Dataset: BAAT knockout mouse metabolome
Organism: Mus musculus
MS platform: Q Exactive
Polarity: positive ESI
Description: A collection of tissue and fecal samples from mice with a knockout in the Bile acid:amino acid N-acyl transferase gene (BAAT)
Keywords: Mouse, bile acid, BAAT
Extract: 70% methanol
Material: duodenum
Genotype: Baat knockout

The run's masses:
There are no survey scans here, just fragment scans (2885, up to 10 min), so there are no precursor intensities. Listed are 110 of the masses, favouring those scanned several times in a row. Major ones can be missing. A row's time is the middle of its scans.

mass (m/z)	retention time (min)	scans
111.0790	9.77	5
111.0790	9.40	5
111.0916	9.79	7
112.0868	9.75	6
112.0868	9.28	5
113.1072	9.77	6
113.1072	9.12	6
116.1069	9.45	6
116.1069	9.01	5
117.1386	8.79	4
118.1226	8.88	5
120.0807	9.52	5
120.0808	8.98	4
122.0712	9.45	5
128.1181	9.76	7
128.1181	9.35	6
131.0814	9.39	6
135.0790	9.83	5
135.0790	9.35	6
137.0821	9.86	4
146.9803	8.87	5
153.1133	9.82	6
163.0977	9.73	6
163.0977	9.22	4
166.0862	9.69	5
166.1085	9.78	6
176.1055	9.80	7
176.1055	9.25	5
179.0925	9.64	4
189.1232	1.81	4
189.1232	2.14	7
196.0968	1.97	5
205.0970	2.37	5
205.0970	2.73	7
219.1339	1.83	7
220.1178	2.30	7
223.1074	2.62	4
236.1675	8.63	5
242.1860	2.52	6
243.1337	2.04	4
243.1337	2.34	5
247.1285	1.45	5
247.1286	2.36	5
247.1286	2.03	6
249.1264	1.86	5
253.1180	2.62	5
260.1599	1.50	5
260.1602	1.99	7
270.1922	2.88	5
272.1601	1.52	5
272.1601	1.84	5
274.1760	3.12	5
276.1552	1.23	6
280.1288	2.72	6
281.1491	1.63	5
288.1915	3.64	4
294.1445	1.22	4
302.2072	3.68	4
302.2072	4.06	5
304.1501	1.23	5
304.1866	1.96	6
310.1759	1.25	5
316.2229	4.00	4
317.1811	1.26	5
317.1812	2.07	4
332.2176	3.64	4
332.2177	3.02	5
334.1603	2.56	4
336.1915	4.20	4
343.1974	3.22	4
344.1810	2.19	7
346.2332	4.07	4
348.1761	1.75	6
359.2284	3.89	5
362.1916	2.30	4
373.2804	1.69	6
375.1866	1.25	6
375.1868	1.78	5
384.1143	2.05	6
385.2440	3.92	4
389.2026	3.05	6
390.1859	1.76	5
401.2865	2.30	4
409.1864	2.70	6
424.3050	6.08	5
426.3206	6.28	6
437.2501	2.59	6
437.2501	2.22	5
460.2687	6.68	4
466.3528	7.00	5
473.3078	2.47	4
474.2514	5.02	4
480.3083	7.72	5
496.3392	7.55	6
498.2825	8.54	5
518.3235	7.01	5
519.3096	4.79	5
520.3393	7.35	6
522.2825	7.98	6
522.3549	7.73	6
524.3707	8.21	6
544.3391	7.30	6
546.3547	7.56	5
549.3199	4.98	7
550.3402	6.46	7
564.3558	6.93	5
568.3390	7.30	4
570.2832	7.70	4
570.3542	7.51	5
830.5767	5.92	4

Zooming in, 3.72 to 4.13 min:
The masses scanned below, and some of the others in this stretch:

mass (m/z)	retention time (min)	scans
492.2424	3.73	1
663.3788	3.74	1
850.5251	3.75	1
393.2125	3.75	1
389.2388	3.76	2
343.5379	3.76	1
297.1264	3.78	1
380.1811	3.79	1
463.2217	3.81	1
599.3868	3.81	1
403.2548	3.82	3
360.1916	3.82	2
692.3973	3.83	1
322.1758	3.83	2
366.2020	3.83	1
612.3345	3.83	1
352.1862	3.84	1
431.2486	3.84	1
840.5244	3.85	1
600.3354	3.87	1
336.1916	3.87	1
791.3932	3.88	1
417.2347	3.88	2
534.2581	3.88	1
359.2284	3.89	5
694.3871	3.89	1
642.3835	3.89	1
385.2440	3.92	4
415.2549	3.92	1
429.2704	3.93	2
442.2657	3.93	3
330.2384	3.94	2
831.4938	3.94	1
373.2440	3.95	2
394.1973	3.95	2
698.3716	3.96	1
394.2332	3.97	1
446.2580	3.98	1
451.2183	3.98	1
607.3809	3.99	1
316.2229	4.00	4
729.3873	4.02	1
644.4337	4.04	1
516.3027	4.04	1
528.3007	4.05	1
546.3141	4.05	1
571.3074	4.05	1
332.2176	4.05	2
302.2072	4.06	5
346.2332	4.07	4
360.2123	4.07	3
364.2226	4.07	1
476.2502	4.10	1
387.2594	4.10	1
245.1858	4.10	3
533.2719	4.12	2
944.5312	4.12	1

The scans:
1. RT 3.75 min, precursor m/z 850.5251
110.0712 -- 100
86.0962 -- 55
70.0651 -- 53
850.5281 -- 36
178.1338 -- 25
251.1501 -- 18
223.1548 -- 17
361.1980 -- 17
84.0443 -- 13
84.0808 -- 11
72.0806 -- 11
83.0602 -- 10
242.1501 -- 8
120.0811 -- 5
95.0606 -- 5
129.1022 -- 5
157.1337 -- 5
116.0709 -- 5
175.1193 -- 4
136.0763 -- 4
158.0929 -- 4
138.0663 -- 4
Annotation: By mass alone: 157.1337 C8H17N2O+, 129.1022 C6H13N2O+, 120.0811 C8H10N+, 110.0712 C5H8N3+, 95.0606 C5H7N2+, 86.0962 C5H12N+, 84.0808 C5H10N+, 84.0443 C4H6NO+, 83.0602 C4H7N2+, 72.0806 C4H10N+, 70.0651 C4H8N+. Possible markers: 110.0712 (histidine immonium), 86.0962 (leucine or isoleucine immonium), 70.0651 (proline immonium). No formula scored well. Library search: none.

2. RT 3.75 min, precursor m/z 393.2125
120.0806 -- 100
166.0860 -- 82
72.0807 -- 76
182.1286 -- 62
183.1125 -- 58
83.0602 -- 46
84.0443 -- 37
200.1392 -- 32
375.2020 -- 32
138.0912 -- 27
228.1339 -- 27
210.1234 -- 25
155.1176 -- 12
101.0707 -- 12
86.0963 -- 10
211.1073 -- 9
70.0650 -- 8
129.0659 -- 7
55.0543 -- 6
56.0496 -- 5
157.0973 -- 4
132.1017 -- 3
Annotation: [M+H]+ of C19H28N4O5; a weak lead is Gln-Val-Phe, CC(C)C(NC(=O)C(N)CCC(N)=O)C(=O)NC(Cc1ccccc1)C(=O)O or something close to it.
Assigned peaks:
55.0543 C4H7+
56.0496 C3H6N+
70.0650 C4H8N+
72.0807 C4H10N+
83.0602 C4H7N2+
84.0443 C4H6NO+
86.0963 C5H12N+
101.0707 C4H9N2O+
120.0806 C8H10N+
129.0659 C5H9N2O2+
138.0912 C8H12NO+
155.1176 C8H15N2O+
166.0860 C9H12NO2+
182.1286 C9H16N3O+
183.1125 C9H15N2O2+
200.1392 C9H18N3O2+
210.1234 C10H16N3O2+
211.1073 C10H15N2O3+
228.1339 C10H18N3O3+
375.2020 C19H27N4O4+

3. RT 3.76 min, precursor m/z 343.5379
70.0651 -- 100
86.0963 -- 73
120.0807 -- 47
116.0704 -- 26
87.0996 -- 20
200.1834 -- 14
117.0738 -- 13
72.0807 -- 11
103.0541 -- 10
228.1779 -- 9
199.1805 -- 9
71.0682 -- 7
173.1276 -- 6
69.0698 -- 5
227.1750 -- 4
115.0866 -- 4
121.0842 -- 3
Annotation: By mass alone: 120.0807 C8H10N+, 116.0704 C5H10NO2+, 103.0541 C8H7+, 86.0963 C5H12N+, 72.0807 C4H10N+, 70.0651 C4H8N+, 69.0698 C5H9+. Possible markers: 120.0807 (phenylalanine immonium), 86.0963 (leucine or isoleucine immonium), 70.0651 (proline immonium). No formula scored well. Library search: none.

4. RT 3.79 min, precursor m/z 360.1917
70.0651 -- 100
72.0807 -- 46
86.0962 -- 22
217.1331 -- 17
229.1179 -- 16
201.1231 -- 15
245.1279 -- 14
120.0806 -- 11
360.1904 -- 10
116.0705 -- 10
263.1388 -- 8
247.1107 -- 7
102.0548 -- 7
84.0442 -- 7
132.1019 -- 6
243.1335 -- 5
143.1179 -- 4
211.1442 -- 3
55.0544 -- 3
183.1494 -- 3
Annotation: C19H26N3O4+; most likely C19H25N3O4 as [M+H]+. No structure assigned.
Assigned peaks:
70.0651 C4H8N+
72.0807 C4H10N+
84.0442 C4H6NO+
86.0962 C5H12N+
102.0548 C4H8NO2+
116.0705 C5H10NO2+
120.0806 C8H10N+
132.1019 C6H14NO2+
201.1231 C9H17N2O3+
217.1331 C13H17N2O+
229.1179 C10H17N2O4+
243.1335 C11H19N2O4+
245.1279 C14H17N2O2+
247.1107 C18H15O+
263.1388 C14H19N2O3+
360.1904 C19H26N3O4+ (precursor)
Candidates for C19H25N3O4 [M+H]+, with the chance of each:
Pro-Phe-Pro, O=C(NC(Cc1ccccc1)C(=O)N1CCCC1C(=O)O)C1CCCN1: 0.49
Phe-Pro-Pro, NC(Cc1ccccc1)C(=O)N1CCCC1C(=O)N1CCCC1C(=O)O: 0.06
something else: 0.45

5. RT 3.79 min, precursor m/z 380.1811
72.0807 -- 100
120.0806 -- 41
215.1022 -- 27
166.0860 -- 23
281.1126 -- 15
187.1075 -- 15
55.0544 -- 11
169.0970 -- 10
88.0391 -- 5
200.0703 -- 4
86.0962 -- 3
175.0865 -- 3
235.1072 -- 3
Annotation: [M+H]+ of C18H25N3O6; a weak lead is Val-Asp-Phe, CC(C)C(N)C(=O)NC(CC(=O)O)C(=O)NC(Cc1ccccc1)C(=O)O or something close to it.
Assigned peaks:
55.0544 C4H7+
72.0807 C4H10N+
88.0391 C3H6NO2+
120.0806 C8H10N+
166.0860 C9H12NO2+
169.0970 C8H13N2O2+
187.1075 C8H15N2O3+
215.1022 C9H15N2O4+
281.1126 C13H17N2O5+

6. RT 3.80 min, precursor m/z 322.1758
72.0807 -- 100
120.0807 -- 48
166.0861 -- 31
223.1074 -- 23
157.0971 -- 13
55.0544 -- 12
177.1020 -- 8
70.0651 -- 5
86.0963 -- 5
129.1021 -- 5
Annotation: [M+H]+ of C16H23N3O4; a weak lead is Val-Gly-Phe, CC(C)C(N)C(=O)NCC(=O)NC(Cc1ccccc1)C(=O)O or something close to it.
Assigned peaks:
55.0544 C4H7+
70.0651 C4H8N+
72.0807 C4H10N+
86.0963 C5H12N+
120.0807 C8H10N+
129.1021 C6H13N2O+
157.0971 C7H13N2O2+
166.0861 C9H12NO2+
177.1020 C10H13N2O+
223.1074 C11H15N2O3+

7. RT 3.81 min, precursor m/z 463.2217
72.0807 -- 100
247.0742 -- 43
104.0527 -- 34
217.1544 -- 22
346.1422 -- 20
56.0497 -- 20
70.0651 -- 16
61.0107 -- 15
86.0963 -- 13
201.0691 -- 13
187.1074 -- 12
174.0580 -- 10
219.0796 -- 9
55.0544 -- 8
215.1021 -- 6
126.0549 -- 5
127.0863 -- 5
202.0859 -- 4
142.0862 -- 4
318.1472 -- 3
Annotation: By mass alone: 126.0549 C6H8NO2+, 86.0963 C5H12N+, 72.0807 C4H10N+, 70.0651 C4H8N+, 56.0497 C3H6N+, 55.0544 C4H7+. Possible markers: 70.0651 (proline immonium). Formula candidates: C19H35N4O7S+, score 0.46. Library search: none.

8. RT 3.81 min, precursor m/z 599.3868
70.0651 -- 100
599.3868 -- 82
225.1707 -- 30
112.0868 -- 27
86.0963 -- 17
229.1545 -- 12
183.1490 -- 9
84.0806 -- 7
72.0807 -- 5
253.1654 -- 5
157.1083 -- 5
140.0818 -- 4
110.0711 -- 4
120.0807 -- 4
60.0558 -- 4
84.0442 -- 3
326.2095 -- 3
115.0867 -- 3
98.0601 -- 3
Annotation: C27H51N8O7+; most likely C27H50N8O7 as [M+H]+. No structure assigned.
Assigned peaks:
70.0651 C4H8N+
72.0807 C4H10N+
84.0806 C5H10N+
86.0963 C5H12N+
110.0711 C5H8N3+
112.0868 C5H10N3+
140.0818 C6H10N3O+
157.1083 C6H13N4O+
183.1490 C10H19N2O+
225.1707 C11H21N4O+
229.1545 C11H21N2O3+
253.1654 C12H21N4O2+
599.3868 C27H51N8O7+ (precursor)

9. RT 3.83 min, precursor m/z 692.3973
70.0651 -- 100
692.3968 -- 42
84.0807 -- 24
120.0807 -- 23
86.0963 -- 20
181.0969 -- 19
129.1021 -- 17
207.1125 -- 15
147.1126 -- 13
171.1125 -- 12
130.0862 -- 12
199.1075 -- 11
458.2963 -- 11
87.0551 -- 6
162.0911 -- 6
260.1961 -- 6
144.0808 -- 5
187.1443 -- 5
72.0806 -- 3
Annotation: C33H54N7O9+; most likely C33H53N7O9 as [M+H]+. No structure assigned.
Assigned peaks:
70.0651 C4H8N+
84.0807 C5H10N+
86.0963 C5H12N+
87.0551 C3H7N2O+
120.0807 C8H10N+
129.1021 C6H13N2O+
130.0862 C6H12NO2+
144.0808 C10H10N+
147.1126 C6H15N2O2+
162.0911 C10H12NO+
171.1125 C8H15N2O2+
181.0969 C9H13N2O2+
187.1443 C9H19N2O2+
199.1075 C9H15N2O3+
207.1125 C11H15N2O2+
260.1961 C12H26N3O3+
458.2963 C21H40N5O6+
692.3968 C33H54N7O9+ (precursor)
Candidates for C33H53N7O9 [M+H]+, with the chance of each:
CC(C)CC(NC(=O)C(NC(=O)C1CCCN1C(=O)C(Cc1ccccc1)NC(=O)C(N)CO)C(C)O)C(=O)NC(CCCCN)C(=O)O (in silico): 0.11
something else: 0.89

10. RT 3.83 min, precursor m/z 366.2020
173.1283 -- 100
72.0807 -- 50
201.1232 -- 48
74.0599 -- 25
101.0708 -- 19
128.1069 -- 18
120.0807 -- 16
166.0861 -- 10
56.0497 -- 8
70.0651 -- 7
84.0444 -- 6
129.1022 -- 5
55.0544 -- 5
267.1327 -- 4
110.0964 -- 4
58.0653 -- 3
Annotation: C18H28N3O5+; most likely C18H27N3O5 as [M+H]+. No structure assigned. Likely class: Polypeptides.
Assigned peaks:
55.0544 C4H7+
56.0497 C3H6N+
70.0651 C4H8N+
72.0807 C4H10N+
74.0599 C3H8NO+
84.0444 C4H6NO+
101.0708 C4H9N2O+
120.0807 C8H10N+
128.1069 C7H14NO+
129.1022 C6H13N2O+
166.0861 C9H12NO2+
173.1283 C8H17N2O2+
201.1232 C9H17N2O3+
267.1327 C13H19N2O4+
Candidates for C18H27N3O5 [M+H]+, with the chance of each:
Val-Thr-Phe, CC(C)C(N)C(=O)NC(C(=O)NC(Cc1ccccc1)C(=O)O)C(C)O: 0.26
Thr-Val-Phe, CC(C)C(NC(=O)C(N)C(C)O)C(=O)NC(Cc1ccccc1)C(=O)O: 0.08
something else: 0.66

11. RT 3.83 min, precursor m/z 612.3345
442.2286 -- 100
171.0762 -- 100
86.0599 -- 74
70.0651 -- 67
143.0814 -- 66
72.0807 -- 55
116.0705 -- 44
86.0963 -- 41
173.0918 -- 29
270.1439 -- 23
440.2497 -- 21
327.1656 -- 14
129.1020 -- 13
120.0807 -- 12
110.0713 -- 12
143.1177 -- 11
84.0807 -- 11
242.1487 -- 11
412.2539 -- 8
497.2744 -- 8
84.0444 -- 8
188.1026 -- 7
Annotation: By mass alone: 173.0918 C7H13N2O3+, 171.0762 C7H11N2O3+, 143.1177 C7H15N2O+, 143.0814 C6H11N2O2+, 129.1020 C6H13N2O+, 120.0807 C8H10N+, 116.0705 C5H10NO2+, 110.0713 C5H8N3+, 86.0963 C5H12N+, 86.0599 C4H8NO+, 84.0807 C5H10N+, 84.0444 C4H6NO+, 72.0807 C4H10N+, 70.0651 C4H8N+. Possible markers: 86.0963 (leucine or isoleucine immonium), 70.0651 (proline immonium). No formula scored well. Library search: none.

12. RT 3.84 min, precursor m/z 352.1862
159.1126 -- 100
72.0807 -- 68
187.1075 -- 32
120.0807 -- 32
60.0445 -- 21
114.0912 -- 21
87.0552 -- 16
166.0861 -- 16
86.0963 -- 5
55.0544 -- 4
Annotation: [M+H]+ of C17H25N3O5; a weak lead is Val-Ser-Phe, CC(C)C(N)C(=O)NC(CO)C(=O)NC(Cc1ccccc1)C(=O)O or something close to it.
Assigned peaks:
55.0544 C4H7+
60.0445 C2H6NO+
72.0807 C4H10N+
86.0963 C5H12N+
87.0552 C3H7N2O+
114.0912 C6H12NO+
120.0807 C8H10N+
159.1126 C7H15N2O2+
166.0861 C9H12NO2+
187.1075 C8H15N2O3+

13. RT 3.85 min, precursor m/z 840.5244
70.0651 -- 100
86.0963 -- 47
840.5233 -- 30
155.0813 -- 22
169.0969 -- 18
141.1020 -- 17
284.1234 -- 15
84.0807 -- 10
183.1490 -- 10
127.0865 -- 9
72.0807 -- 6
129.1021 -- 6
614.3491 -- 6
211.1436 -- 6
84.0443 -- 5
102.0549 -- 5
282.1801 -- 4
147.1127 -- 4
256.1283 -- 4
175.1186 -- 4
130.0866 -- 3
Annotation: By mass alone: 169.0969 C8H13N2O2+, 155.0813 C7H11N2O2+, 141.1020 C7H13N2O+, 129.1021 C6H13N2O+, 127.0865 C6H11N2O+, 86.0963 C5H12N+, 84.0807 C5H10N+, 72.0807 C4H10N+, 70.0651 C4H8N+. Possible markers: 86.0963 (leucine or isoleucine immonium), 70.0651 (proline immonium). No formula scored well. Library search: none.

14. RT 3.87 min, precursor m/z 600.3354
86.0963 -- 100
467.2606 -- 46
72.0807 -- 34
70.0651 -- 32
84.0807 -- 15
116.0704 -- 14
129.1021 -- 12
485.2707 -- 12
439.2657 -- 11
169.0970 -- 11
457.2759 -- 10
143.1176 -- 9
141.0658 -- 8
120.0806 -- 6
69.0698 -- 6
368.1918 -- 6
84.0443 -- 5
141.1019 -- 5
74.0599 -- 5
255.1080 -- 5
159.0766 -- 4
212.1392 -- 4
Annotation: By mass alone: 169.0970 C8H13N2O2+, 143.1176 C7H15N2O+, 141.1019 C7H13N2O+, 141.0658 C6H9N2O2+, 129.1021 C6H13N2O+, 120.0806 C8H10N+, 116.0704 C5H10NO2+, 86.0963 C5H12N+, 84.0807 C5H10N+, 84.0443 C4H6NO+, 74.0599 C3H8NO+, 72.0807 C4H10N+, 70.0651 C4H8N+, 69.0698 C5H9+. Possible markers: 86.0963 (leucine or isoleucine immonium), 84.0807 (lysine or pipecolate immonium), 70.0651 (proline immonium). No formula scored well. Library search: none.

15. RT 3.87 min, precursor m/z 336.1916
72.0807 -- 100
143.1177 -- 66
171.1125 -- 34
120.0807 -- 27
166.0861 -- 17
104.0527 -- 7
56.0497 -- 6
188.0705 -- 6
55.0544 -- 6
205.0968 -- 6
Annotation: [M+H]+ of C17H25N3O4; a weak lead is Ala-Val-Phe, CC(N)C(=O)NC(C(=O)NC(Cc1ccccc1)C(=O)O)C(C)C or something close to it. Likely class: Polypeptides.
Assigned peaks:
55.0544 C4H7+
56.0497 C3H6N+
72.0807 C4H10N+
120.0807 C8H10N+
143.1177 C7H15N2O+
166.0861 C9H12NO2+
171.1125 C8H15N2O2+
188.0705 C11H10NO2+
205.0968 C11H13N2O2+
Candidates for C17H25N3O4 [M+H]+, with the chance of each:
Ala-Val-Phe, CC(N)C(=O)NC(C(=O)NC(Cc1ccccc1)C(=O)O)C(C)C: 0.25
Val-Ala-Phe, CC(NC(=O)C(N)C(C)C)C(=O)NC(Cc1ccccc1)C(=O)O: 0.07
something else: 0.68

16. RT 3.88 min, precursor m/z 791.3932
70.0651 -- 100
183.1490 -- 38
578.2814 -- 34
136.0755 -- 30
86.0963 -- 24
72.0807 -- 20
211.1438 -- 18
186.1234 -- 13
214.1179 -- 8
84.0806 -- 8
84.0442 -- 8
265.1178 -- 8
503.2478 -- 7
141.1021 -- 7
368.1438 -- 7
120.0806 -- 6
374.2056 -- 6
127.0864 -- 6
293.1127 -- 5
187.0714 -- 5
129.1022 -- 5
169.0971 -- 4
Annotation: C36H55N8O12+; most likely C36H54N8O12 as [M+H]+. No structure assigned.
Assigned peaks:
70.0651 C4H8N+
72.0807 C4H10N+
84.0442 C4H6NO+
84.0806 C5H10N+
86.0963 C5H12N+
120.0806 C8H10N+
127.0864 C6H11N2O+
129.1022 C6H13N2O+
136.0755 C8H10NO+
141.1021 C7H13N2O+
169.0971 C8H13N2O2+
183.1490 C10H19N2O+
186.1234 C8H16N3O2+
187.0714 C7H11N2O4+
211.1438 C11H19N2O2+
214.1179 C9H16N3O3+
265.1178 C13H17N2O4+
293.1127 C14H17N2O5+
578.2814 C27H40N5O9+

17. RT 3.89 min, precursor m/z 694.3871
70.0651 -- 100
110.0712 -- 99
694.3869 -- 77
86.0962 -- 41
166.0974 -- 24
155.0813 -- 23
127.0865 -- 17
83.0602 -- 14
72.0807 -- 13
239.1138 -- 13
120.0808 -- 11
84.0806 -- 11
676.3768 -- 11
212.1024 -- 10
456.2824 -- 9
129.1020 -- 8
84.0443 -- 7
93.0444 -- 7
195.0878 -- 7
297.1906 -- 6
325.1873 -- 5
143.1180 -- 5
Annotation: Losses from the precursor: H2O to 676.3768. Formula candidates: C37H50F2N7O4+, score 0.81; C31H52N9O9+, score 0.18. If right, neutral C37H49F2N7O4, [M+H]+. Assuming C37H50F2N7O4+: assigned product ions: 676.3768 C37H48F2N7O3+, 456.2824 C27H36F2N3O+, 325.1873 C15H25N4O4+, 212.1024 C9H14N3O3+, 166.0974 C8H12N3O+, 155.0813 C7H11N2O2+, 143.1180 C7H15N2O+, 129.1020 C6H13N2O+, 127.0865 C6H11N2O+, 110.0712 C5H8N3+, 93.0444 C5H5N2+, 86.0962 C5H12N+, 84.0806 C5H10N+, 84.0443 C4H6NO+, 83.0602 C4H7N2+, 72.0807 C4H10N+, 70.0651 C4H8N+. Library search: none.

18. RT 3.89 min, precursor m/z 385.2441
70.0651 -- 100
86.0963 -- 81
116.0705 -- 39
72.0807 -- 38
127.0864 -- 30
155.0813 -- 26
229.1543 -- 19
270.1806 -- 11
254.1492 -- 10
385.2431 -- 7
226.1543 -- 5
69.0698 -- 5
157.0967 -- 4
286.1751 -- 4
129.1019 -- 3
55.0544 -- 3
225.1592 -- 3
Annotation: C18H33N4O5+; most likely C18H32N4O5 as [M+H]+. No structure assigned.
Assigned peaks:
69.0698 C5H9+
70.0651 C4H8N+
72.0807 C4H10N+
86.0963 C5H12N+
116.0705 C5H10NO2+
127.0864 C6H11N2O+
155.0813 C7H11N2O2+
157.0967 C7H13N2O2+
226.1543 C11H20N3O2+
229.1543 C11H21N2O3+
254.1492 C12H20N3O3+
270.1806 C13H24N3O3+
286.1751 C13H24N3O4+
385.2431 C18H33N4O5+ (precursor)

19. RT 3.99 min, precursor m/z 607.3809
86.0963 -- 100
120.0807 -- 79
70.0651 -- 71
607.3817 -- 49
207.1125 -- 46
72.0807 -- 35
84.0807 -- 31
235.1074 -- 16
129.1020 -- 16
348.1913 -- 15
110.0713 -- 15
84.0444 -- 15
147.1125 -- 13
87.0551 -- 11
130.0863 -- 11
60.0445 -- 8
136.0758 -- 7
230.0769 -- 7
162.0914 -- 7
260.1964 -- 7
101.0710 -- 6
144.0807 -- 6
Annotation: Formula candidates: C30H51N6O7+, score 0.53. If right, neutral C30H50N6O7, [M+H]+. Assuming C30H51N6O7+: assigned ions: 348.1913 C18H26N3O4+, 260.1964 C12H26N3O3+, 235.1074 C12H15N2O3+, 230.0769 C8H12N3O5+, 207.1125 C11H15N2O2+, 162.0914 C10H12NO+, 147.1125 C6H15N2O2+, 144.0807 C10H10N+, 136.0758 C8H10NO+, 130.0863 C6H12NO2+, 129.1020 C6H13N2O+, 120.0807 C8H10N+, 110.0713 C5H8N3+, 101.0710 C4H9N2O+, 87.0551 C3H7N2O+, 86.0963 C5H12N+, 84.0807 C5H10N+, 84.0444 C4H6NO+, 72.0807 C4H10N+, 70.0651 C4H8N+, 60.0445 C2H6NO+. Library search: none.

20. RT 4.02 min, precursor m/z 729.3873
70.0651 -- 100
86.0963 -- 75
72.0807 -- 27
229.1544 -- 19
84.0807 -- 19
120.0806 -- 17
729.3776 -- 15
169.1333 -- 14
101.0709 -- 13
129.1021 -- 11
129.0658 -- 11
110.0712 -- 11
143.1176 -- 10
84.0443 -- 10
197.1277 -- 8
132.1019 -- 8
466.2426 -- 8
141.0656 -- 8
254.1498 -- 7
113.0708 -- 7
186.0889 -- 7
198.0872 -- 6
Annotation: By mass alone: 169.1333 C9H17N2O+, 143.1176 C7H15N2O+, 141.0656 C6H9N2O2+, 132.1019 C6H14NO2+, 129.1021 C6H13N2O+, 129.0658 C5H9N2O2+, 120.0806 C8H10N+, 113.0708 C5H9N2O+, 110.0712 C5H8N3+, 101.0709 C4H9N2O+, 86.0963 C5H12N+, 84.0807 C5H10N+, 84.0443 C4H6NO+, 72.0807 C4H10N+, 70.0651 C4H8N+. Possible markers: 120.0806 (phenylalanine immonium), 86.0963 (leucine or isoleucine immonium), 84.0807 (lysine or pipecolate immonium). No formula scored well. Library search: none.

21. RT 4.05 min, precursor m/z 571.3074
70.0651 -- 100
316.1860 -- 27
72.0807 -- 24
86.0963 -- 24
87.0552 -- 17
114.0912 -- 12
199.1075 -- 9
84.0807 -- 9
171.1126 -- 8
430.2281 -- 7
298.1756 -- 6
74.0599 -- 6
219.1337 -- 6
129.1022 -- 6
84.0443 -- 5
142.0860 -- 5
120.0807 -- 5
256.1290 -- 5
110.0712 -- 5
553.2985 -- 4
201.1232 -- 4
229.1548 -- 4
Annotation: C25H43N6O9+; most likely C25H42N6O9 as [M+H]+. No structure assigned. Likely class: Polypeptides.
Assigned peaks:
70.0651 C4H8N+
72.0807 C4H10N+
74.0599 C3H8NO+
84.0443 C4H6NO+
84.0807 C5H10N+
86.0963 C5H12N+
87.0552 C3H7N2O+
110.0712 C5H8N3+
114.0912 C6H12NO+
120.0807 C8H10N+
129.1022 C6H13N2O+
142.0860 C7H12NO2+
171.1126 C8H15N2O2+
199.1075 C9H15N2O3+
219.1337 C9H19N2O4+
256.1290 C11H18N3O4+
298.1756 C14H24N3O4+
316.1860 C14H26N3O5+
430.2281 C18H32N5O7+

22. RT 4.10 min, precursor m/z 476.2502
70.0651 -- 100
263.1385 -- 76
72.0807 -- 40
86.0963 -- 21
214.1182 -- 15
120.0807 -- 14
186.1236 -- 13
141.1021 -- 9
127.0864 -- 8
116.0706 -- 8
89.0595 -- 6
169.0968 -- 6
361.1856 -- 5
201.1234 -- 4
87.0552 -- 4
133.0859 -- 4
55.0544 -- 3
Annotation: C23H34N5O6+; most likely C23H33N5O6 as [M+H]+. No structure assigned.
Assigned peaks:
70.0651 C4H8N+
72.0807 C4H10N+
86.0963 C5H12N+
87.0552 C3H7N2O+
116.0706 C5H10NO2+
120.0807 C8H10N+
127.0864 C6H11N2O+
141.1021 C7H13N2O+
169.0968 C8H13N2O2+
186.1236 C8H16N3O2+
201.1234 C9H17N2O3+
214.1182 C9H16N3O3+
263.1385 C14H19N2O3+
361.1856 C18H25N4O4+
Candidates for C23H33N5O6 [M+H]+, with the chance of each:
CC(C)C(NC(=O)C(N)CC(N)=O)C(=O)N1CCCC1C(=O)NC(Cc1ccccc1)C(=O)O (in silico): 0.17
something else: 0.83

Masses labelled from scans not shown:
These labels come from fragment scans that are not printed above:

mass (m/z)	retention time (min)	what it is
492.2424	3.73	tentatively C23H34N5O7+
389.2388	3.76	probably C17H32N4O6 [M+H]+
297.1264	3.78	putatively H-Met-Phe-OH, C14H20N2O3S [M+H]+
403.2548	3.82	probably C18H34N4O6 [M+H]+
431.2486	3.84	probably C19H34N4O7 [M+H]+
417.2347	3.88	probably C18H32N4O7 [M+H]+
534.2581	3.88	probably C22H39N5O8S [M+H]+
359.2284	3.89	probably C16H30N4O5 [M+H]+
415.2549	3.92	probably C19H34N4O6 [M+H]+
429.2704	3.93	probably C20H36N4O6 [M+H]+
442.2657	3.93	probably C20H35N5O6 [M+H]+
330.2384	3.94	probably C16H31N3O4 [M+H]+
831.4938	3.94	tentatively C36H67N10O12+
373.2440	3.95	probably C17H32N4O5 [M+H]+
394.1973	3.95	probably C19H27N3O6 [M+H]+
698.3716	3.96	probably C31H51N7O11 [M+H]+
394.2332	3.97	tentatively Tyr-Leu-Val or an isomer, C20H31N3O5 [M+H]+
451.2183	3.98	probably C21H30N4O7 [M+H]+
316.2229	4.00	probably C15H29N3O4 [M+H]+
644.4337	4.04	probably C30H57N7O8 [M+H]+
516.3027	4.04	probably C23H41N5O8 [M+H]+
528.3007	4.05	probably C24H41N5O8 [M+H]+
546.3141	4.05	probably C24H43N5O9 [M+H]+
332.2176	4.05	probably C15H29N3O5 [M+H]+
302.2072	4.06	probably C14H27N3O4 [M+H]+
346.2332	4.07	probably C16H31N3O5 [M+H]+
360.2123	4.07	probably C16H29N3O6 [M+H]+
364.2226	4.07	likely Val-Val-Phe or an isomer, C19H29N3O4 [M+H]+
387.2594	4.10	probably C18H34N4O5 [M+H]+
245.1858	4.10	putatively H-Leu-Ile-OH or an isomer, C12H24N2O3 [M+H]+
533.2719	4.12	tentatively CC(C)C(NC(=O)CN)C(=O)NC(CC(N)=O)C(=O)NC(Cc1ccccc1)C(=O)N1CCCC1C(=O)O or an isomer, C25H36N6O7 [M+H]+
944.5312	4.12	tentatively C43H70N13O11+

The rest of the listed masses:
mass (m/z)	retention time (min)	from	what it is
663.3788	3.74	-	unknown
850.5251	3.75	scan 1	unknown
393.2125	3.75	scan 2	tentatively Gln-Val-Phe or an isomer, C19H28N4O5 [M+H]+
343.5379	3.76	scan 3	unknown
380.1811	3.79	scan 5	tentatively Val-Asp-Phe or an isomer, C18H25N3O6 [M+H]+
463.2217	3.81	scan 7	unknown
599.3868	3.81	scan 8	probably C27H50N8O7 [M+H]+
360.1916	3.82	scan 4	probably C19H25N3O4 [M+H]+
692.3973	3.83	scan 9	probably C33H53N7O9 [M+H]+
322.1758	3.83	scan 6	tentatively Val-Gly-Phe or an isomer, C16H23N3O4 [M+H]+
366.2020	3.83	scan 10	probably C18H27N3O5 [M+H]+
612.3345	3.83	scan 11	unknown
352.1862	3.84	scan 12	tentatively Val-Ser-Phe or an isomer, C17H25N3O5 [M+H]+
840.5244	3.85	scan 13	unknown
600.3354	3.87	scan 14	unknown
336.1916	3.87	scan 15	tentatively Ala-Val-Phe or an isomer, C17H25N3O4 [M+H]+
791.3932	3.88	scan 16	probably C36H54N8O12 [M+H]+
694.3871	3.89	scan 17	unknown
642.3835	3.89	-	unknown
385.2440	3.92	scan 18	probably C18H32N4O5 [M+H]+
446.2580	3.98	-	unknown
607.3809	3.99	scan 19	unknown
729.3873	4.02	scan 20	unknown
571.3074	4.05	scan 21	probably C25H42N6O9 [M+H]+
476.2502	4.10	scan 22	probably C23H33N5O6 [M+H]+